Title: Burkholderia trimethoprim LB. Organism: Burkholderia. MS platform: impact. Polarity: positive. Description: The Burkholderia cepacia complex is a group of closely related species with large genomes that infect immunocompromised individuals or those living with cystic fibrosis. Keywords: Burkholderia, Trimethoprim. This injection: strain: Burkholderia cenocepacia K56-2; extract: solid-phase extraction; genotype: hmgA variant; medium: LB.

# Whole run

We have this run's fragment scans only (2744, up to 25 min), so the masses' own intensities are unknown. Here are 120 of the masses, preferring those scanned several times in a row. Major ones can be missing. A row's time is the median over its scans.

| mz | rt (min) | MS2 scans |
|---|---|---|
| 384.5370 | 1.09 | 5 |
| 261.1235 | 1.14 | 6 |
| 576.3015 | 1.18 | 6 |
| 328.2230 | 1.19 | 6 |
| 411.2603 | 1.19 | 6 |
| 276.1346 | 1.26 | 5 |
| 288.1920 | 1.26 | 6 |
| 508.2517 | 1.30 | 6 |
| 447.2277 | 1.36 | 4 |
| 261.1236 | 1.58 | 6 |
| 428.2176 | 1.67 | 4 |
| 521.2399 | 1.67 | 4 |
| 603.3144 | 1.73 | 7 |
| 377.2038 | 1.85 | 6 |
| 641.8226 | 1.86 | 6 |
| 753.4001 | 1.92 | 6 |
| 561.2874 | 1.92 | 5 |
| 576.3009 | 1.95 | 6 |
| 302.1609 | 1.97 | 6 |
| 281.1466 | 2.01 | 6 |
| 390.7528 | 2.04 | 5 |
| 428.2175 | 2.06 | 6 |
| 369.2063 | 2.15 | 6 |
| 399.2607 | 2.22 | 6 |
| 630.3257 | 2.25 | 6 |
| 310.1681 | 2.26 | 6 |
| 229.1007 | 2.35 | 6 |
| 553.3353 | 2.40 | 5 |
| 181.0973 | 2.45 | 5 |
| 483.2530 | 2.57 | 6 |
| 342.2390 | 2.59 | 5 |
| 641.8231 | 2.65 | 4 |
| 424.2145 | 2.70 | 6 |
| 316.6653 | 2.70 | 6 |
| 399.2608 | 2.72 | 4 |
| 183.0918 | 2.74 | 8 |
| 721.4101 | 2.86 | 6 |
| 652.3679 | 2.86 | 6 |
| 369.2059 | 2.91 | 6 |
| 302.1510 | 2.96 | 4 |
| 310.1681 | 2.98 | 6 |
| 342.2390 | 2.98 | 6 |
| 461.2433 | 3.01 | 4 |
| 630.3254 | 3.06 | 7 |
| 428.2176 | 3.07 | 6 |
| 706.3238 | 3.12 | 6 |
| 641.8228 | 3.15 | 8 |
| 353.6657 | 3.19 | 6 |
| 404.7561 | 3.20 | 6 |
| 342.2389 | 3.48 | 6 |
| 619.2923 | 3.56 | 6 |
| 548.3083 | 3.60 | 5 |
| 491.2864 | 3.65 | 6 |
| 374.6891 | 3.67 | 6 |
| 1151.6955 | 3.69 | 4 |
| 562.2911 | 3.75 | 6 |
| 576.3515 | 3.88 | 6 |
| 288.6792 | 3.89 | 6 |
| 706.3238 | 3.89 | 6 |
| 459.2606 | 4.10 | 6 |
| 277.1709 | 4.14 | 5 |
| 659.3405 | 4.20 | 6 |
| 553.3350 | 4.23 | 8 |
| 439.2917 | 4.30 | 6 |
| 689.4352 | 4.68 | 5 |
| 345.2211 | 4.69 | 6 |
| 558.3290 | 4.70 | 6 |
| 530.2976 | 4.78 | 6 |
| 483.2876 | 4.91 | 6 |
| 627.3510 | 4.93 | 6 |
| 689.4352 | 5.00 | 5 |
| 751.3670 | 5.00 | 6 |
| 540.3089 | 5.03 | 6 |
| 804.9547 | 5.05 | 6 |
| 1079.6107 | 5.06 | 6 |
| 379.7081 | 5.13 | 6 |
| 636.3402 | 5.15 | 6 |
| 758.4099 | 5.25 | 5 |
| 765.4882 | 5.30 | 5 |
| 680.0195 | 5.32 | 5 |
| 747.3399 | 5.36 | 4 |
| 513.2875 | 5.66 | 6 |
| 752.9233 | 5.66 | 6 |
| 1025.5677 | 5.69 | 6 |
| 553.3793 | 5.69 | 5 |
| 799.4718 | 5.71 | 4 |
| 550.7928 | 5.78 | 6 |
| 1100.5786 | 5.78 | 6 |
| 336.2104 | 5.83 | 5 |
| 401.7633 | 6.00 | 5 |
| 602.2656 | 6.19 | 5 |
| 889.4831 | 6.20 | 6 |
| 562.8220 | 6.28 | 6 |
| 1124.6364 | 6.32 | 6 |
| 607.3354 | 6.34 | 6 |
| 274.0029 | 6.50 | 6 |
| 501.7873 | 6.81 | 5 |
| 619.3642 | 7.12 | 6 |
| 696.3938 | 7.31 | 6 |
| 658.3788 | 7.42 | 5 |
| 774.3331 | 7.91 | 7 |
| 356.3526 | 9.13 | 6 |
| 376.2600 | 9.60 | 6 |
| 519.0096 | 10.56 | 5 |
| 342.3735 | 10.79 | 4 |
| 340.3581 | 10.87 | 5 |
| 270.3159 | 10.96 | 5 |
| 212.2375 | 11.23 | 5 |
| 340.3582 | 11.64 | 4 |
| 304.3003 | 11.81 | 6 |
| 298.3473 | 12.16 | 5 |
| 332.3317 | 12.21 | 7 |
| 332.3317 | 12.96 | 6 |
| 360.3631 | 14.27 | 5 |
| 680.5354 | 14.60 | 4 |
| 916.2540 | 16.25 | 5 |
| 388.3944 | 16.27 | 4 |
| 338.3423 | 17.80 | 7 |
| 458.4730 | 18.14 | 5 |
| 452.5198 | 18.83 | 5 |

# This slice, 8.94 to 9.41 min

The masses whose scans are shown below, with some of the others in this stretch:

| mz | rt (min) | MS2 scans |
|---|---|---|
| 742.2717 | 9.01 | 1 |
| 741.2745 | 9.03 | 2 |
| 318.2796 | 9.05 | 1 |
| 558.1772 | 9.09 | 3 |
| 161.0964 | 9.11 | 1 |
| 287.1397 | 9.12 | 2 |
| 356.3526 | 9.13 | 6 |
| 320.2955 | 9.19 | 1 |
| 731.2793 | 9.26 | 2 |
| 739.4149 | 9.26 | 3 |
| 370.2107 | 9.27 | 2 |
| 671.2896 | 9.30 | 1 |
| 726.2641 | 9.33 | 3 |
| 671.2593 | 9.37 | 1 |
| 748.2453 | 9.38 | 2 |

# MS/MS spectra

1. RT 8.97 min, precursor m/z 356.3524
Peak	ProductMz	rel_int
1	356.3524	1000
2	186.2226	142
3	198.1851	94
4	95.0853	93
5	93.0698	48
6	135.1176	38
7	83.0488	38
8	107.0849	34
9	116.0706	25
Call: Composition C22H46NO2+; not identified further.
Structure candidates for C22H46NO2 [M]+, most likely first: CCCCCCCCCC[N+](C)(C)CCCCCCCCCC(=O)O (in silico), p=0.15; none of these, p=0.85
Peak formulas, by exact mass: m/z 83.0488 C5H7O+; m/z 93.0698 C7H9+; m/z 95.0853 C7H11+; m/z 107.0849 C8H11+; m/z 116.0706 C5H10NO2+; m/z 135.1176 C10H15+; m/z 198.1851 C12H24NO+; m/z 356.3524 precursor

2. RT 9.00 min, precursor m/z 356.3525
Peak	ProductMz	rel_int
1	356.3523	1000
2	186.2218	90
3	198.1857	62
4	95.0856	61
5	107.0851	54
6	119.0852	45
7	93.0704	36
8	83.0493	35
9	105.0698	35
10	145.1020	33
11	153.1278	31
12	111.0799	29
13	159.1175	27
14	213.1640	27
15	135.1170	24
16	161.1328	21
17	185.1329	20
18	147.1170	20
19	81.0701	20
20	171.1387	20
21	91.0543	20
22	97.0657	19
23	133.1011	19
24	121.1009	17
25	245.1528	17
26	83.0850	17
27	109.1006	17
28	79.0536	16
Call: Composition C22H46NO2+; not identified further.
Structure candidates for C22H46NO2 [M]+, most likely first: CCCCCCCCCC[N+](C)(C)CCCCCCCCCC(=O)O (in silico), p=0.15; none of these, p=0.85
Peak formulas, by exact mass: m/z 79.0536 C6H7+; m/z 81.0701 C6H9+; m/z 83.0493 C5H7O+; m/z 83.0850 C6H11+; m/z 91.0543 C7H7+; m/z 93.0704 C7H9+; m/z 95.0856 C7H11+; m/z 97.0657 C6H9O+; m/z 105.0698 C8H9+; m/z 107.0851 C8H11+; m/z 109.1006 C8H13+; m/z 111.0799 C7H11O+; m/z 119.0852 C9H11+; m/z 121.1009 C9H13+; m/z 133.1011 C10H13+; m/z 135.1170 C10H15+; m/z 147.1170 C11H15+; m/z 153.1278 C10H17O+; m/z 161.1328 C12H17+; m/z 171.1387 C10H19O2+; m/z 186.2218 C12H28N+; m/z 198.1857 C12H24NO+; m/z 356.3523 precursor

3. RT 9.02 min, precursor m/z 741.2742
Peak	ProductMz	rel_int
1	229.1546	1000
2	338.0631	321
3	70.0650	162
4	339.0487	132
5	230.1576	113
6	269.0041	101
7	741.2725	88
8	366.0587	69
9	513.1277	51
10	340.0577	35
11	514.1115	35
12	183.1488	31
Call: Fragments with one fitting formula: 70.0650 C4H8N+. Commonly read as 70.0650 (proline immonium), though other structures fit. No formula scored well. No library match.

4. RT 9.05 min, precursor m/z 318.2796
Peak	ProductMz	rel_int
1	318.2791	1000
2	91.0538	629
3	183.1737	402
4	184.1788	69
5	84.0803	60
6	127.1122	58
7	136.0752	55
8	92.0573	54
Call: Composition C21H36NO+; not identified further. Likely class: Benzene and substituted derivatives.
Peak formulas, by exact mass: m/z 84.0803 C5H10N+; m/z 91.0538 C7H7+; m/z 127.1122 C8H15O+; m/z 136.0752 C8H10NO+; m/z 183.1737 C12H23O+; m/z 318.2791 precursor

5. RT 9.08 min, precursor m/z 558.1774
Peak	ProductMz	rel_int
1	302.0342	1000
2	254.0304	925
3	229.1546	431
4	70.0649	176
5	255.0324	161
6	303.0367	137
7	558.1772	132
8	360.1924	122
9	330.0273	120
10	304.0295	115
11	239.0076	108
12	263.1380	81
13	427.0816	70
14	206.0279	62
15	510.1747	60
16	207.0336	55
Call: Ion C24H36N3O6S3+, likely [M+H]+ of C24H35N3O6S3; structure open.
Peak formulas, by exact mass: m/z 70.0649 C4H8N+; m/z 229.1546 C11H21N2O3+; m/z 254.0304 C11H12NO2S2+; m/z 263.1380 C14H19N2O3+; m/z 330.0273 C13H16NO3S3+; m/z 427.0816 C18H23N2O4S3+; m/z 558.1772 precursor

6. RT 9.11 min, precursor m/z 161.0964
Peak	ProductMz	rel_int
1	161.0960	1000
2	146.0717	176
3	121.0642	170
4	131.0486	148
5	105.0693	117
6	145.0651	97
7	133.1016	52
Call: Composition C11H13O+; not identified further.
Peak formulas, by exact mass: m/z 105.0693 C8H9+ (loss of C3H4O); m/z 121.0642 C8H9O+ (loss of C3H4); m/z 131.0486 C9H7O+ (loss of C2H6); m/z 133.1016 C10H13+ (loss of CO); m/z 145.0651 C10H9O+ (loss of CH4); m/z 146.0717 C10H10O+•; m/z 161.0960 precursor

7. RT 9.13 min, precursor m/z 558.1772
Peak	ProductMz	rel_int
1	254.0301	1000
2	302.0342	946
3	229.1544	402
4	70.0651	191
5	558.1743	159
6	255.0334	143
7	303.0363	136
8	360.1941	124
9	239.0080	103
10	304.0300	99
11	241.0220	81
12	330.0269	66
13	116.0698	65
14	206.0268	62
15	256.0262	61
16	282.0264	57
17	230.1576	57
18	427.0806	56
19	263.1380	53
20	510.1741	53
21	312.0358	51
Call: Ion C24H36N3O6S3+, likely [M+H]+ of C24H35N3O6S3; structure open.
Peak formulas, by exact mass: m/z 70.0651 C4H8N+; m/z 116.0698 C5H10NO2+; m/z 206.0268 C10H8NO2S+; m/z 229.1544 C11H21N2O3+; m/z 254.0301 C11H12NO2S2+; m/z 263.1380 C14H19N2O3+; m/z 304.0300 C11H14NO5S2+; m/z 312.0358 C13H14NO4S2+; m/z 360.1941 C16H30N3O4S+; m/z 427.0806 C18H23N2O4S3+; m/z 558.1743 precursor

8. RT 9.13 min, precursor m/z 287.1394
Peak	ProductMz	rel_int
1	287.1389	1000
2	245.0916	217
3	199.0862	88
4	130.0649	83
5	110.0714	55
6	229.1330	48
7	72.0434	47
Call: Best ion formula, uncertain: C16H19N2O3+.
Peak formulas, by exact mass: m/z 72.0434 C3H6NO+; m/z 130.0649 C9H8N+; m/z 199.0862 C12H11N2O+ (loss of C4H8O2); m/z 229.1330 C14H17N2O+ (loss of C2H2O2); m/z 245.0916 C13H13N2O3+ (loss of C3H6); m/z 287.1389 precursor

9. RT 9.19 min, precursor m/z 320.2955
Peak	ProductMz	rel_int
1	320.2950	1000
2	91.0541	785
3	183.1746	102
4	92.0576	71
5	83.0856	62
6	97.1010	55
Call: Composition C21H38NO+; not identified further.
Peak formulas, by exact mass: m/z 83.0856 C6H11+; m/z 91.0541 C7H7+; m/z 97.1010 C7H13+; m/z 183.1746 C12H23O+; m/z 320.2950 precursor

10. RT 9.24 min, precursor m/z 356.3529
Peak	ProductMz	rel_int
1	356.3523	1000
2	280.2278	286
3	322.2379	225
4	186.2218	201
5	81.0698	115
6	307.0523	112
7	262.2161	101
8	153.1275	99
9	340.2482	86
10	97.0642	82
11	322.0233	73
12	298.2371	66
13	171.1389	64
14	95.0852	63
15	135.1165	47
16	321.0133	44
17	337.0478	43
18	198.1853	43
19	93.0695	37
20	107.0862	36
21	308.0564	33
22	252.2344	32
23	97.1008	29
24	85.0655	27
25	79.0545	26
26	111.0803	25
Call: Best ion formula, uncertain: C22H46NO2+.

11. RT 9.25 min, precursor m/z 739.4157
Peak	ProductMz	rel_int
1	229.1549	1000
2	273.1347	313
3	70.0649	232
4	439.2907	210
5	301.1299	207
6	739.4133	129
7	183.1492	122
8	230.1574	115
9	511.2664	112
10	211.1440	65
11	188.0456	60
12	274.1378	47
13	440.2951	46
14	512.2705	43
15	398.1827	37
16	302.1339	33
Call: Ion C37H55N8O8+, likely [M+H]+ of C37H54N8O8; structure open. Likely class: Carboxylic acids and derivatives.
Peak formulas, by exact mass: m/z 70.0649 C4H8N+; m/z 188.0456 C9H6N3O2+; m/z 211.1440 C11H19N2O2+; m/z 229.1549 C11H21N2O3+; m/z 273.1347 C14H17N4O2+; m/z 301.1299 C15H17N4O3+; m/z 439.2907 C22H39N4O5+; m/z 511.2664 C26H35N6O5+; m/z 739.4133 precursor

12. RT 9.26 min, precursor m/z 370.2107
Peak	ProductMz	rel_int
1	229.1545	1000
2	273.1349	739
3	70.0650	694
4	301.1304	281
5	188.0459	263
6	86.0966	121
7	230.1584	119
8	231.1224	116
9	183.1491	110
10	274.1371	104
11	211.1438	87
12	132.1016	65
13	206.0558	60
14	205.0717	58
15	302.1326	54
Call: Fragments with one fitting formula: 132.1016 C6H14NO2+, 86.0966 C5H12N+, 70.0650 C4H8N+. Commonly read as 70.0650 (proline immonium), though other structures fit. No formula scored well. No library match.

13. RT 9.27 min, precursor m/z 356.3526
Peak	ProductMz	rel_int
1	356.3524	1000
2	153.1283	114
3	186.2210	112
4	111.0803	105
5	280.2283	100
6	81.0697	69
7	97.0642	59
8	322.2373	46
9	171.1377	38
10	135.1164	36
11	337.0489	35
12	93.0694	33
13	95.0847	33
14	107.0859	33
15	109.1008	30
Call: Composition C22H46NO2+; not identified further.
Peak formulas, by exact mass: m/z 81.0697 C6H9+; m/z 93.0694 C7H9+; m/z 95.0847 C7H11+; m/z 97.0642 C6H9O+; m/z 107.0859 C8H11+; m/z 109.1008 C8H13+; m/z 111.0803 C7H11O+; m/z 135.1164 C10H15+; m/z 171.1377 C10H19O2+; m/z 186.2210 C12H28N+; m/z 356.3524 precursor

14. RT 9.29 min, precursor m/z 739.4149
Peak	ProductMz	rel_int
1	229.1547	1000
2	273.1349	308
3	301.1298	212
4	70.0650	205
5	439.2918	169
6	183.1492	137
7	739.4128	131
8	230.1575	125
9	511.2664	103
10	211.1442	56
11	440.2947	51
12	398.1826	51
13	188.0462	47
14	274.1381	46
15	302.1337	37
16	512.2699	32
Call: Ion C37H55N8O8+, likely [M+H]+ of C37H54N8O8; structure open. Likely class: Carboxylic acids and derivatives.
Peak formulas, by exact mass: m/z 70.0650 C4H8N+; m/z 211.1442 C11H19N2O2+; m/z 229.1547 C11H21N2O3+; m/z 273.1349 C14H17N4O2+; m/z 301.1298 C15H17N4O3+; m/z 398.1826 C20H24N5O4+; m/z 511.2664 C26H35N6O5+; m/z 739.4128 precursor

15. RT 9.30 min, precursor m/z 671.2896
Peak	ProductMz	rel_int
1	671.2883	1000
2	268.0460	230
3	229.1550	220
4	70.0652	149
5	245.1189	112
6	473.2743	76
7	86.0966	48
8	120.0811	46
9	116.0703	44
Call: Fragments with one fitting formula: 116.0703 C5H10NO2+, 86.0966 C5H12N+, 70.0652 C4H8N+. Commonly read as 86.0966 (leucine or isoleucine immonium), 70.0652 (proline immonium), though other structures fit. No formula scored well. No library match.

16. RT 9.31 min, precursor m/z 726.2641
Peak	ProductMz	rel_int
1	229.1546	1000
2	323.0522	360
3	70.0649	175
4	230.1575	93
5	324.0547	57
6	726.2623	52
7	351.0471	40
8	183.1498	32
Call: Fragments with one fitting formula: 70.0649 C4H8N+. Commonly read as 70.0649 (proline immonium), though other structures fit. Formula candidates: C37H41N3NaO11+, score 0.14. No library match.

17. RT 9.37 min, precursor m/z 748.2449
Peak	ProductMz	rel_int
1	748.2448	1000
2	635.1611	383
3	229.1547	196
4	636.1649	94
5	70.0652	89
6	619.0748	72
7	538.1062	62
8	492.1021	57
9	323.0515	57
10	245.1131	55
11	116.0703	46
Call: Fragments with one fitting formula: 116.0703 C5H10NO2+, 70.0652 C4H8N+. Commonly read as 70.0652 (proline immonium), though other structures fit. No formula scored well. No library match.

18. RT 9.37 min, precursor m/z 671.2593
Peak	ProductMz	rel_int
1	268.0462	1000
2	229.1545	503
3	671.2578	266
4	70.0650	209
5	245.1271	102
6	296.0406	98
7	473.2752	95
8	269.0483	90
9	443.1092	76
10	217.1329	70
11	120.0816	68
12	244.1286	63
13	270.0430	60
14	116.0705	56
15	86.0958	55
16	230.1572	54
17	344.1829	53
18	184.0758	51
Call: Fragments with one fitting formula: 116.0705 C5H10NO2+, 70.0650 C4H8N+. Commonly read as 70.0650 (proline immonium), though other structures fit. No formula scored well. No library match.

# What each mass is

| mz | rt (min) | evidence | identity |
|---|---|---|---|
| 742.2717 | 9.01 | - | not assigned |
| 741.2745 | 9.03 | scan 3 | not assigned |
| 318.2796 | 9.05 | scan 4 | C21H36NO+ |
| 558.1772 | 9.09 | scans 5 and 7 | probably C24H35N3O6S3 [M+H]+ |
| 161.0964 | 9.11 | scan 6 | C11H13O+ |
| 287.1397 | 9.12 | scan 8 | tentatively C16H19N2O3+ |
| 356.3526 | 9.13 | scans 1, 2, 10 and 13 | C22H46NO2+ |
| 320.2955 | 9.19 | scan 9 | C21H38NO+ |
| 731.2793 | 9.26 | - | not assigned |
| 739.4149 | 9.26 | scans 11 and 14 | probably C37H54N8O8 [M+H]+ |
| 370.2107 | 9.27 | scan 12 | not assigned |
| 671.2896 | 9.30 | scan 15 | not assigned |
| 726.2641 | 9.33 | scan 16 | not assigned |
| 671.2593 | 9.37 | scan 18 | not assigned |
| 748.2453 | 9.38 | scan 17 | not assigned |